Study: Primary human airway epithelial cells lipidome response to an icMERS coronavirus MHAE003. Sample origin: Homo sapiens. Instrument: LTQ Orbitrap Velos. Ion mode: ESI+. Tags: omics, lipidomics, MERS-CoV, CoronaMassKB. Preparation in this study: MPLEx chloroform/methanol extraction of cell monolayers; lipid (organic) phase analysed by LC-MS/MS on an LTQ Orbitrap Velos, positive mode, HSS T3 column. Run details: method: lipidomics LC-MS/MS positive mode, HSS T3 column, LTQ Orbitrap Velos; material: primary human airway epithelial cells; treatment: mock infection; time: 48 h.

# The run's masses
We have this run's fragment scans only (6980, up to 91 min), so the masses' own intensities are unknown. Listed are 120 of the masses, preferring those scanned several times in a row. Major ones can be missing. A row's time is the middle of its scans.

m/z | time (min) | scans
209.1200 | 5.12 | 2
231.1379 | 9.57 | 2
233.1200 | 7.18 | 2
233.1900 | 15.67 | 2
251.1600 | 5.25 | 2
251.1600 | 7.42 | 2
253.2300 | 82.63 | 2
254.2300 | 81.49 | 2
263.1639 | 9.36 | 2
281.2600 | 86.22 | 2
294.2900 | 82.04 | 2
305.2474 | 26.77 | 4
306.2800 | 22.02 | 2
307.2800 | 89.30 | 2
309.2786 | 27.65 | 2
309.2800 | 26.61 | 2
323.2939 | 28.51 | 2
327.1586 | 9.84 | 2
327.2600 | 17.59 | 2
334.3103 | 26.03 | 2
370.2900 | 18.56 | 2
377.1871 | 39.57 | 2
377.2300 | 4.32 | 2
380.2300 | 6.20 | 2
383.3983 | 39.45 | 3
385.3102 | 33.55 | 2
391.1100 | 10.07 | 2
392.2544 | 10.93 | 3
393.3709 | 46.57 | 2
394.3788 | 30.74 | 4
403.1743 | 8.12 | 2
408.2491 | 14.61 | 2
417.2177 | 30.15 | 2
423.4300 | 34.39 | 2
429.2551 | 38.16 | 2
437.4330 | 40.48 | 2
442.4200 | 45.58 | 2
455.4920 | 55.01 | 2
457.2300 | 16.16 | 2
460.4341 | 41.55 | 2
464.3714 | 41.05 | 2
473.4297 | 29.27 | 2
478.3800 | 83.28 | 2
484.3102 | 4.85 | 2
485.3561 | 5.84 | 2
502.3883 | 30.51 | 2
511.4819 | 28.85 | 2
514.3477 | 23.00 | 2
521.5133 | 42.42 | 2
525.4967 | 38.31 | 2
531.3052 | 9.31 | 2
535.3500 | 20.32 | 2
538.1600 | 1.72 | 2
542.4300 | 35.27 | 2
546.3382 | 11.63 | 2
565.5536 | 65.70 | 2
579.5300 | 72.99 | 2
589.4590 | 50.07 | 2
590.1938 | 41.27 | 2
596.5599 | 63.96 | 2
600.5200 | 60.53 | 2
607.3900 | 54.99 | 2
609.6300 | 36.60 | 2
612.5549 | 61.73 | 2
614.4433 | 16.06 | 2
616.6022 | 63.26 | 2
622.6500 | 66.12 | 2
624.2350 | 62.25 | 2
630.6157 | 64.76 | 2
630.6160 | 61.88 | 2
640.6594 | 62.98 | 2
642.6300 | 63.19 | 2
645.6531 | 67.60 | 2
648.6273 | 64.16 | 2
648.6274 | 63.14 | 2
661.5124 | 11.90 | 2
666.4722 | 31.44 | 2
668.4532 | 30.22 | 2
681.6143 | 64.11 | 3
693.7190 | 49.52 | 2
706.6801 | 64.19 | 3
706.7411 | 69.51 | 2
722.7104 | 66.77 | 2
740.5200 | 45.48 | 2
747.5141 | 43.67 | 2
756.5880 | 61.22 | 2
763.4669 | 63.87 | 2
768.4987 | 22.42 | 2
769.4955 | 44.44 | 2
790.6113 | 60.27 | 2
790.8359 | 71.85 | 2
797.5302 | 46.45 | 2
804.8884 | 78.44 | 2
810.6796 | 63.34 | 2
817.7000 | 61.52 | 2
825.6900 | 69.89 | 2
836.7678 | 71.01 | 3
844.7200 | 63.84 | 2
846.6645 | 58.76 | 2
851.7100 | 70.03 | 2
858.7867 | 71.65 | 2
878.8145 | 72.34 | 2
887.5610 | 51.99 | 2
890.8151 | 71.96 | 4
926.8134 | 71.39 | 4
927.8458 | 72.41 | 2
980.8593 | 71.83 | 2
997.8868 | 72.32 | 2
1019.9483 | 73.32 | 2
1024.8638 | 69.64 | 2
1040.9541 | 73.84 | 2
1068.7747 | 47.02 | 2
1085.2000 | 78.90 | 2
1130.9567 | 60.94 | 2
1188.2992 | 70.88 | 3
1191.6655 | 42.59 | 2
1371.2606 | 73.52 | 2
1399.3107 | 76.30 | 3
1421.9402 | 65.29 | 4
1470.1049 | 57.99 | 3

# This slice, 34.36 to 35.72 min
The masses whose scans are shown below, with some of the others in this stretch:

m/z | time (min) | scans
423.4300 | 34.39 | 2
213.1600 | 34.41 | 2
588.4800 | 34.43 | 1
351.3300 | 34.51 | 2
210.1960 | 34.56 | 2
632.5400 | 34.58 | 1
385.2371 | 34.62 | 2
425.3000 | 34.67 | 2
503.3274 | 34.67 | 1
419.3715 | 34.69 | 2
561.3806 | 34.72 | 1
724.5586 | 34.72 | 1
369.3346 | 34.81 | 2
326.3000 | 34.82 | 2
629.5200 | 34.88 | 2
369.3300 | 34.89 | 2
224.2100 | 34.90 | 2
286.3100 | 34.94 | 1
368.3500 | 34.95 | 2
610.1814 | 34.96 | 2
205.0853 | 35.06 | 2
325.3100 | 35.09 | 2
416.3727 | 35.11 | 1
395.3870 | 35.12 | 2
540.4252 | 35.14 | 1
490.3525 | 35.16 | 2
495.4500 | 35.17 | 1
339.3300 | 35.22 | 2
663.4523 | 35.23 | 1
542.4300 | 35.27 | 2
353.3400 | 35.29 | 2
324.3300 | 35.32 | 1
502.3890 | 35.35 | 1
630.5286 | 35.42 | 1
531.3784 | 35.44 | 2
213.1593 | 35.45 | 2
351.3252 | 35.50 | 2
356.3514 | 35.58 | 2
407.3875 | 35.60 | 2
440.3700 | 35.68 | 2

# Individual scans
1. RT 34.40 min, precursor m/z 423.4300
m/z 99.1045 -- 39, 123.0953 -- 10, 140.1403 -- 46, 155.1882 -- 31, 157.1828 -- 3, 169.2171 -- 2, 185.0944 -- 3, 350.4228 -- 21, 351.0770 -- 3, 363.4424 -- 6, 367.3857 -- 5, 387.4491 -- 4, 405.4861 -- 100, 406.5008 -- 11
Best ion formula, uncertain: C27H55N2O+. This scan alone may not settle the call. Some main peaks are unassigned, so the spectrum may be mixed.

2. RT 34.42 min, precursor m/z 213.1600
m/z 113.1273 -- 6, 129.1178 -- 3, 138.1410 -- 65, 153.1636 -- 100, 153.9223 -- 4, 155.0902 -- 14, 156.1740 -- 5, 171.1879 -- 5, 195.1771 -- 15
Best ion formula, uncertain: C11H21N2O2+.

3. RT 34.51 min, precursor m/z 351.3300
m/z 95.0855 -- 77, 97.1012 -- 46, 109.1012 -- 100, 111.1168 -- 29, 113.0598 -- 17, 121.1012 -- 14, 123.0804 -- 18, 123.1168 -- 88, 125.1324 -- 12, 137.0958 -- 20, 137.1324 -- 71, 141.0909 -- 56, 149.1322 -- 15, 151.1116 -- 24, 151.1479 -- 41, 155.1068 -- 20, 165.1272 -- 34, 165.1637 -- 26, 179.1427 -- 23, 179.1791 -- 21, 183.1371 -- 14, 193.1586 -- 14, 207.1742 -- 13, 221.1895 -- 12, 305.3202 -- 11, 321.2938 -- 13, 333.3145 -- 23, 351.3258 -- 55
By mass alone: 151.1479 C11H19+, 149.1322 C11H17+, 137.1324 C10H17+, 125.1324 C9H17+, 123.1168 C9H15+, 121.1012 C9H13+, 111.1168 C8H15+, 109.1012 C8H13+, 97.1012 C7H13+, 95.0855 C7H11+. Formula: undetermined. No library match.

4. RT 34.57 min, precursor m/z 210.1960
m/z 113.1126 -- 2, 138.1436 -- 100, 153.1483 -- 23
Composition C12H24N3+; not identified further. This scan alone may not settle the call. Some main peaks are unassigned, so the spectrum may be mixed.

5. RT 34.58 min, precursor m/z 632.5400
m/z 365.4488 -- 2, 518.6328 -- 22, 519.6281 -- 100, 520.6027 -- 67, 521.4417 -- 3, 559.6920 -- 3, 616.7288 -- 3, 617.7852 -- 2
Reads as inorganic or metal-containing ion. This scan alone may not settle the call.

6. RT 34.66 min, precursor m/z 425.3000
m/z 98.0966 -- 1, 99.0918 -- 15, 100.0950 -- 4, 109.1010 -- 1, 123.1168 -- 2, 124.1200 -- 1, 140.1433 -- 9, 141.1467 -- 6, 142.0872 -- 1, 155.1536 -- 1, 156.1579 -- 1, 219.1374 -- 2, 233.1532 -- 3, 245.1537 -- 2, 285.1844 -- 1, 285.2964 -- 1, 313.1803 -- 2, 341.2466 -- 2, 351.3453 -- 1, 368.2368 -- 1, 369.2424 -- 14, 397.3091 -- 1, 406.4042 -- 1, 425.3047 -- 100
By mass alone: 155.1536 C9H19N2+, 140.1433 C9H18N+, 123.1168 C9H15+, 109.1010 C8H13+, 99.0918 C5H11N2+, 98.0966 C6H12N+. Formula: undetermined. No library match.

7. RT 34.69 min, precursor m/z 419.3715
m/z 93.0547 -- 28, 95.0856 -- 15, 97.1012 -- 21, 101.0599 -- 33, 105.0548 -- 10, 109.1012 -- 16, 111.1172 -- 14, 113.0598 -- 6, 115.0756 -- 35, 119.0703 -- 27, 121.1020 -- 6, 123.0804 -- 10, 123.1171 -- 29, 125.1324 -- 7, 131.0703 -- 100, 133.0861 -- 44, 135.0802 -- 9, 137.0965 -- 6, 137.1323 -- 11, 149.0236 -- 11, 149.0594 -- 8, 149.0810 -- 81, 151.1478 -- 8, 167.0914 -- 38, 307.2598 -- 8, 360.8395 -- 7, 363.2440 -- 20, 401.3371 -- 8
Likely formula C24H50O5 ([M+H]+, ion C24H51O5+). Likely class: Glycerolipids.
Peak assignments:
167.0914 = C6H15O5+
151.1478 = C11H19+
149.0810 = C6H13O4+
137.1323 = C10H17+
137.0965 = C9H13O+
135.0802 = C9H11O+
131.0703 = C6H11O3+
125.1324 = C9H17+
123.1171 = C9H15+
123.0804 = C8H11O+
121.1020 = C9H13+
119.0703 = C5H11O3+
115.0756 = C6H11O2+
113.0598 = C6H9O2+
111.1172 = C8H15+
109.1012 = C8H13+
105.0548 = C4H9O3+
101.0599 = C5H9O2+
97.1012 = C7H13+
95.0856 = C7H11+
93.0547 = C3H9O3+
Possible structures for C24H50O5 [M+H]+ (probability):
CC(C)CCCCCCCCCCCCCCCOCC(O)COCC(O)CO, p=0.17
CCCCCCC(C)CCCCCCCCCCOCC(O)COCC(O)CO, p=0.10
3-(2-hydroxy-3-octadecoxypropoxy)propane-1,2-diol, CCCCCCCCCCCCCCCCCCOCC(O)COCC(O)CO, p=0.08
none of these, p=0.65

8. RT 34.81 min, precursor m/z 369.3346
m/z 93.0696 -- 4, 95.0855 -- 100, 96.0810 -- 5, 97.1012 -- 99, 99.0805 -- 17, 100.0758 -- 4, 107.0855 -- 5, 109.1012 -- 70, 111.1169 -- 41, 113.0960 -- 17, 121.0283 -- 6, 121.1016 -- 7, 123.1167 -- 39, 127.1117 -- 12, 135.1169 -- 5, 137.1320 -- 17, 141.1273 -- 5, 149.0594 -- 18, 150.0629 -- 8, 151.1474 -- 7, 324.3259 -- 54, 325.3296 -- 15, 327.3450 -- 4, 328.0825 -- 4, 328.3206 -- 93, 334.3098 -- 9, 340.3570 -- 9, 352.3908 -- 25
Best ion formula, uncertain: C23H45O3+.
Peak assignments:
151.1474 = C11H19+
141.1273 = C9H17O+
137.1320 = C10H17+
135.1169 = C10H15+
127.1117 = C8H15O+
123.1167 = C9H15+
121.1016 = C9H13+
113.0960 = C7H13O+
111.1169 = C8H15+
109.1012 = C8H13+
107.0855 = C8H11+
99.0805 = C6H11O+
97.1012 = C7H13+
95.0855 = C7H11+
93.0696 = C7H9+

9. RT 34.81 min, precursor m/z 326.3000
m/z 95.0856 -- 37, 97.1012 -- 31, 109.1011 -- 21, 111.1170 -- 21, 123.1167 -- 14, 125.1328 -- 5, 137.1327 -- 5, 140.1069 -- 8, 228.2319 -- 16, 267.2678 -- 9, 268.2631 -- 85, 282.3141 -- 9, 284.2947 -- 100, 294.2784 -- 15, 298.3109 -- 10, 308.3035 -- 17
By mass alone: 123.1167 C9H15+, 111.1170 C8H15+, 109.1011 C8H13+, 97.1012 C7H13+, 95.0856 C7H11+. Formula: undetermined. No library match.

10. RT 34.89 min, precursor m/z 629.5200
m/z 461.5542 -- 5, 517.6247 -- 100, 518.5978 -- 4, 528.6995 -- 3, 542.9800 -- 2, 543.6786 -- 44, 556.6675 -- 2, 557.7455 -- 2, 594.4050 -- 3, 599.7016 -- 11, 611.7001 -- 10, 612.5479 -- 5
Reads as inorganic or metal-containing ion. This scan alone may not settle the call.

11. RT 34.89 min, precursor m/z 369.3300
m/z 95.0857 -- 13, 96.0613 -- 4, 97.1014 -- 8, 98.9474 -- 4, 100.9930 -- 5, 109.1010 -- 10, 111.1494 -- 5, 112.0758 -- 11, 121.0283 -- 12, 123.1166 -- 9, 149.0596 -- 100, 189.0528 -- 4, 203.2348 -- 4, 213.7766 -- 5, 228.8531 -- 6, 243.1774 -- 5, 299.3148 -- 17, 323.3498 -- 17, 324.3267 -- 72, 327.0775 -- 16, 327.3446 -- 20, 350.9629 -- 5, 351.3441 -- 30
By mass alone: 123.1166 C9H15+, 109.1010 C8H13+, 97.1014 C7H13+, 95.0857 C7H11+. Formula: undetermined. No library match.

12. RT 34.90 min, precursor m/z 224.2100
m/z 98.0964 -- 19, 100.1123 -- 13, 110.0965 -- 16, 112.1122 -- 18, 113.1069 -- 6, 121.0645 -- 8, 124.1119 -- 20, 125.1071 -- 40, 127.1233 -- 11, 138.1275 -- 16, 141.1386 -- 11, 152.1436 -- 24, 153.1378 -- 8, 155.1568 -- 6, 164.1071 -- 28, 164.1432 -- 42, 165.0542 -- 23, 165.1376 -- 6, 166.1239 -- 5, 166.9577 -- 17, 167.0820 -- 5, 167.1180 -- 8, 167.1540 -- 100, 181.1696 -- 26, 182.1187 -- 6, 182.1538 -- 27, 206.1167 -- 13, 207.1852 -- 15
Best ion formula, uncertain: C13H26N3+. The call may need more than this one scan.
Peak assignments:
207.1852 = C13H23N2+ loss of NH3
181.1696 = C11H21N2+ loss of C2H5N
167.1540 = C10H19N2+ loss of C3H7N
165.1376 = C10H17N2+ loss of C3H9N
164.1432 = C11H18N+ loss of C2H8N2
153.1378 = C9H17N2+ loss of C4H9N
152.1436 = C10H18N+ loss of C3H8N2
141.1386 = C8H17N2+ loss of C5H9N
138.1275 = C9H16N+ loss of C4H10N2
127.1233 = C7H15N2+ loss of C6H11N
125.1071 = C7H13N2+ loss of C6H13N
124.1119 = C8H14N+
113.1069 = C6H13N2+
112.1122 = C7H14N+
110.0965 = C7H12N+
100.1123 = C6H14N+
98.0964 = C6H12N+

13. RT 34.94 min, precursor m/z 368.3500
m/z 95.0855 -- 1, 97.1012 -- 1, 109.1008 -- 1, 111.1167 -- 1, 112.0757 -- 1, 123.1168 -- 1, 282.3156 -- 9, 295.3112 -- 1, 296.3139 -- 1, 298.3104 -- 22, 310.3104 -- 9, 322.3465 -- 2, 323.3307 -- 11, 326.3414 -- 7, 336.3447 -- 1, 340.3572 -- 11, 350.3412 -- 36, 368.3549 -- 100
Best ion formula, uncertain: C23H46NO2+. This scan alone may not settle the call.
Peak assignments:
368.3549 = C23H46NO2+ precursor
350.3412 = C23H44NO+ loss of H2O
340.3572 = C22H46NO+ loss of CO
326.3414 = C21H44NO+ loss of C2H2O
323.3307 = C22H43O+ loss of CH3NO
322.3465 = C22H44N+ loss of CH2O2
310.3104 = C20H40NO+ loss of C3H6O
298.3104 = C19H40NO+ loss of C4H6O
282.3156 = C19H40N+ loss of C4H6O2

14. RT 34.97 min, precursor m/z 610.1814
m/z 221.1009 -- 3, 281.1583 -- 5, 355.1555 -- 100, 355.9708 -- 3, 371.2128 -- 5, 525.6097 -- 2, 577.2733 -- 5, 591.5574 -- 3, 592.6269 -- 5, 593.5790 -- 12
Reads as siloxane background ion. This scan alone may not settle the call.

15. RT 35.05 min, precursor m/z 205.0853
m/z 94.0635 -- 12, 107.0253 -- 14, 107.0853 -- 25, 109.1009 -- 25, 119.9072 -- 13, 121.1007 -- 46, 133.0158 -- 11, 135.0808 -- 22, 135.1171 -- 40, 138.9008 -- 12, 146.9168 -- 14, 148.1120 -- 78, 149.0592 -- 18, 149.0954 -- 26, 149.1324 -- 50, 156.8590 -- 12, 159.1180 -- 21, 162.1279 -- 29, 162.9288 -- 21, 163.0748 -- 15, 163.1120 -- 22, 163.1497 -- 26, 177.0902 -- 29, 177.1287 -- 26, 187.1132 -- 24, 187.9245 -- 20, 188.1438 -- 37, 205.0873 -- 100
Best ion formula, uncertain: C12H13O3+. The call may need more than this one scan.

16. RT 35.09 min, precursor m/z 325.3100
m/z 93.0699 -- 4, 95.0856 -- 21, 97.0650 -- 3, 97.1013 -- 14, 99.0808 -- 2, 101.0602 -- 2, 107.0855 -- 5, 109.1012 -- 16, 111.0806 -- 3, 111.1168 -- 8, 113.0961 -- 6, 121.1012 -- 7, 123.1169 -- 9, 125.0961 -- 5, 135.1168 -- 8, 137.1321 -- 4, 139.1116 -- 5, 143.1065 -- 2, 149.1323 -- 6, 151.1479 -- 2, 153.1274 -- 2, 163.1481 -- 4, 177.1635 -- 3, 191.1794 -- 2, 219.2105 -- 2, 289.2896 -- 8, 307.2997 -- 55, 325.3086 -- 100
Likely formula C21H40O2 ([M+H]+, ion C21H41O2+). Likely class: Fatty Acyls.
Peak assignments:
325.3086 = C21H41O2+ precursor
307.2997 = C21H39O+ loss of H2O
289.2896 = C21H37+ loss of 2 H2O
177.1635 = C13H21+
163.1481 = C12H19+
151.1479 = C11H19+
149.1323 = C11H17+
143.1065 = C8H15O2+
139.1116 = C9H15O+
137.1321 = C10H17+
135.1168 = C10H15+
125.0961 = C8H13O+
123.1169 = C9H15+
121.1012 = C9H13+
113.0961 = C7H13O+
111.1168 = C8H15+
111.0806 = C7H11O+
109.1012 = C8H13+
107.0855 = C8H11+
97.1013 = C7H13+
97.0650 = C6H9O+
95.0856 = C7H11+
93.0699 = C7H9+

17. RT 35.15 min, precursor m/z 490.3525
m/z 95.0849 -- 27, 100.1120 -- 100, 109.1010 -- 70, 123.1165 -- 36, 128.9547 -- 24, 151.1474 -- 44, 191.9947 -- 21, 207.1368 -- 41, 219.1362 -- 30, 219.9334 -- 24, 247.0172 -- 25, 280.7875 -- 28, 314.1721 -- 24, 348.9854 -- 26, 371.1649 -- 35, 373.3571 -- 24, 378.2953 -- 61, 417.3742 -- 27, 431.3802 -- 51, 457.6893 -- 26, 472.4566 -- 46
Best ion formula, uncertain: C29H48NO5+. This scan alone may not settle the call.

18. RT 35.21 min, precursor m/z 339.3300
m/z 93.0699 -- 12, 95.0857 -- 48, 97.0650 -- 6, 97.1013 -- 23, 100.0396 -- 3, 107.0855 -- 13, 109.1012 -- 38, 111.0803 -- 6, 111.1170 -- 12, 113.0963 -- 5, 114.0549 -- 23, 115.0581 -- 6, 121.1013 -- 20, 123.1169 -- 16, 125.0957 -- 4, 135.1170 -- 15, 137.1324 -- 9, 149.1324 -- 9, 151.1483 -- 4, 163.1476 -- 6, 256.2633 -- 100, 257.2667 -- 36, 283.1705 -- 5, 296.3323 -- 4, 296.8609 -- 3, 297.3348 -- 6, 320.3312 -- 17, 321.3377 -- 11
By mass alone: 137.1324 C10H17+, 135.1170 C10H15+, 123.1169 C9H15+, 121.1013 C9H13+, 114.0549 C5H8NO2+, 111.1170 C8H15+, 109.1012 C8H13+, 107.0855 C8H11+, 97.1013 C7H13+, 95.0857 C7H11+, 93.0699 C7H9+. Formula: undetermined. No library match.

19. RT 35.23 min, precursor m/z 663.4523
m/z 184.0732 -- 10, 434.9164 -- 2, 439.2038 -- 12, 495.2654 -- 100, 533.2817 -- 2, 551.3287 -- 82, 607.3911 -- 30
[M+H]+ of C42H63O4P, probably Tris(2,4-di-tert-butylphenyl)phosphate, CC(C)(C)c1ccc(OP(=O)(Oc2ccc(C(C)(C)C)cc2C(C)(C)C)Oc2ccc(C(C)(C)C)cc2C(C)(C)C)c(C(C)(C)C)c1. Likely class: Organic phosphoric acids and derivatives.
Peak assignments:
607.3911 = C38H56O4P+ loss of C4H8
551.3287 = C34H48O4P+
495.2654 = C30H40O4P+
439.2038 = C26H32O4P+
Possible structures for C42H63O4P [M+H]+ (probability):
Tris(2,4-di-tert-butylphenyl)phosphate, CC(C)(C)c1ccc(OP(=O)(Oc2ccc(C(C)(C)C)cc2C(C)(C)C)Oc2ccc(C(C)(C)C)cc2C(C)(C)C)c(C(C)(C)C)c1, p=0.80
tris(3,5-ditert-butylphenyl) phosphate, CC(C)(C)c1cc(OP(=O)(Oc2cc(C(C)(C)C)cc(C(C)(C)C)c2)Oc2cc(C(C)(C)C)cc(C(C)(C)C)c2)cc(C(C)(C)C)c1, p=0.04
none of these, p=0.16

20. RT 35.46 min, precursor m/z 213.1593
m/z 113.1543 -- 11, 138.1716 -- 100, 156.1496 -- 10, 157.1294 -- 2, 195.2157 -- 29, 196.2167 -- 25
Best ion formula, uncertain: C11H21N2O2+. Some main peaks are unassigned, so the spectrum may be mixed.

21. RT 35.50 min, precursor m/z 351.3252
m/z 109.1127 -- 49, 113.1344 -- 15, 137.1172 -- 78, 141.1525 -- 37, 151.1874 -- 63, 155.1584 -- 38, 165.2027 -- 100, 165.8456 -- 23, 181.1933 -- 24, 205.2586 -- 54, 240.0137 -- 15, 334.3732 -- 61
Composition C23H43O2+; not identified further. This scan alone may not settle the call. Some main peaks are unassigned, so the spectrum may be mixed.

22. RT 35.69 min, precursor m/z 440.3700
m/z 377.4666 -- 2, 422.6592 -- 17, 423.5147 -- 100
Best ion formula, uncertain: C26H50NO4+. This scan alone may not settle the call. Some main peaks are unassigned, so the spectrum may be mixed.

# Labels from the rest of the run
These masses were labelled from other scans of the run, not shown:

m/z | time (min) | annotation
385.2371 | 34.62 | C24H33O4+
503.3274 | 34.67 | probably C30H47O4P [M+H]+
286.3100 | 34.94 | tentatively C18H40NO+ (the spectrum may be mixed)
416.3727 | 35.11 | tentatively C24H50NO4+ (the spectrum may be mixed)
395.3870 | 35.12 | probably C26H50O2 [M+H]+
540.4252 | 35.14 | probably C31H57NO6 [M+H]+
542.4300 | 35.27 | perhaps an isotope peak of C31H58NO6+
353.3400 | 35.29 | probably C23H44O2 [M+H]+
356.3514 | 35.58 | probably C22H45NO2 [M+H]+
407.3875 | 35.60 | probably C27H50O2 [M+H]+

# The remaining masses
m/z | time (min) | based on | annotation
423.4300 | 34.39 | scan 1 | tentatively C27H55N2O+ (the spectrum may be mixed)
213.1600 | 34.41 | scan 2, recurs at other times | tentatively C11H21N2O2+ (perhaps background, or a peak's tail)
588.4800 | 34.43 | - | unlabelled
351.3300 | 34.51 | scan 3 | unlabelled
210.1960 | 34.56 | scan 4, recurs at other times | probably C12H24N3+ (the spectrum may be mixed) (perhaps background, or a peak's tail)
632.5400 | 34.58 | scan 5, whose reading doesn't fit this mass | unlabelled
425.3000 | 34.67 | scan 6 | unlabelled
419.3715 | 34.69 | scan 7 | probably C24H50O5 [M+H]+
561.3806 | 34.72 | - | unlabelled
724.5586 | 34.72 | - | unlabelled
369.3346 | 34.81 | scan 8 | tentatively C23H45O3+
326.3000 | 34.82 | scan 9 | unlabelled
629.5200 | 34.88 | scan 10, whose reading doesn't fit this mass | unlabelled
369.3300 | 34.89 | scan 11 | unlabelled
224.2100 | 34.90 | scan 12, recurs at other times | tentatively C13H26N3+ (perhaps background, or a peak's tail)
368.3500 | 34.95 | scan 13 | tentatively C23H46NO2+
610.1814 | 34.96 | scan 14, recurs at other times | probably a siloxane background ion (perhaps background, or a peak's tail)
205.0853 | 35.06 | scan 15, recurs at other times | tentatively C12H13O3+ (perhaps background, or a peak's tail)
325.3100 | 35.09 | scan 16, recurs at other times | probably C21H40O2 [M+H]+ (perhaps background, or a peak's tail)
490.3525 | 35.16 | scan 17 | tentatively C29H48NO5+
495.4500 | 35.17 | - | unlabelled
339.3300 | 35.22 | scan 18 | unlabelled
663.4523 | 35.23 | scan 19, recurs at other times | likely Tris(2,4-di-tert-butylphenyl)phosphate, C42H63O4P [M+H]+, usually a lab contaminant (perhaps background, or a peak's tail)
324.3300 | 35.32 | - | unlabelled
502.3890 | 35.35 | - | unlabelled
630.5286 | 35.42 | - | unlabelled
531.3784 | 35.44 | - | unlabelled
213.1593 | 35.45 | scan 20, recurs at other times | tentatively C11H21N2O2+ (the spectrum may be mixed) (perhaps background, or a peak's tail)
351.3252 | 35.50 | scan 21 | probably C23H43O2+ (the spectrum may be mixed)
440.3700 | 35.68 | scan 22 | tentatively C26H50NO4+ (the spectrum may be mixed)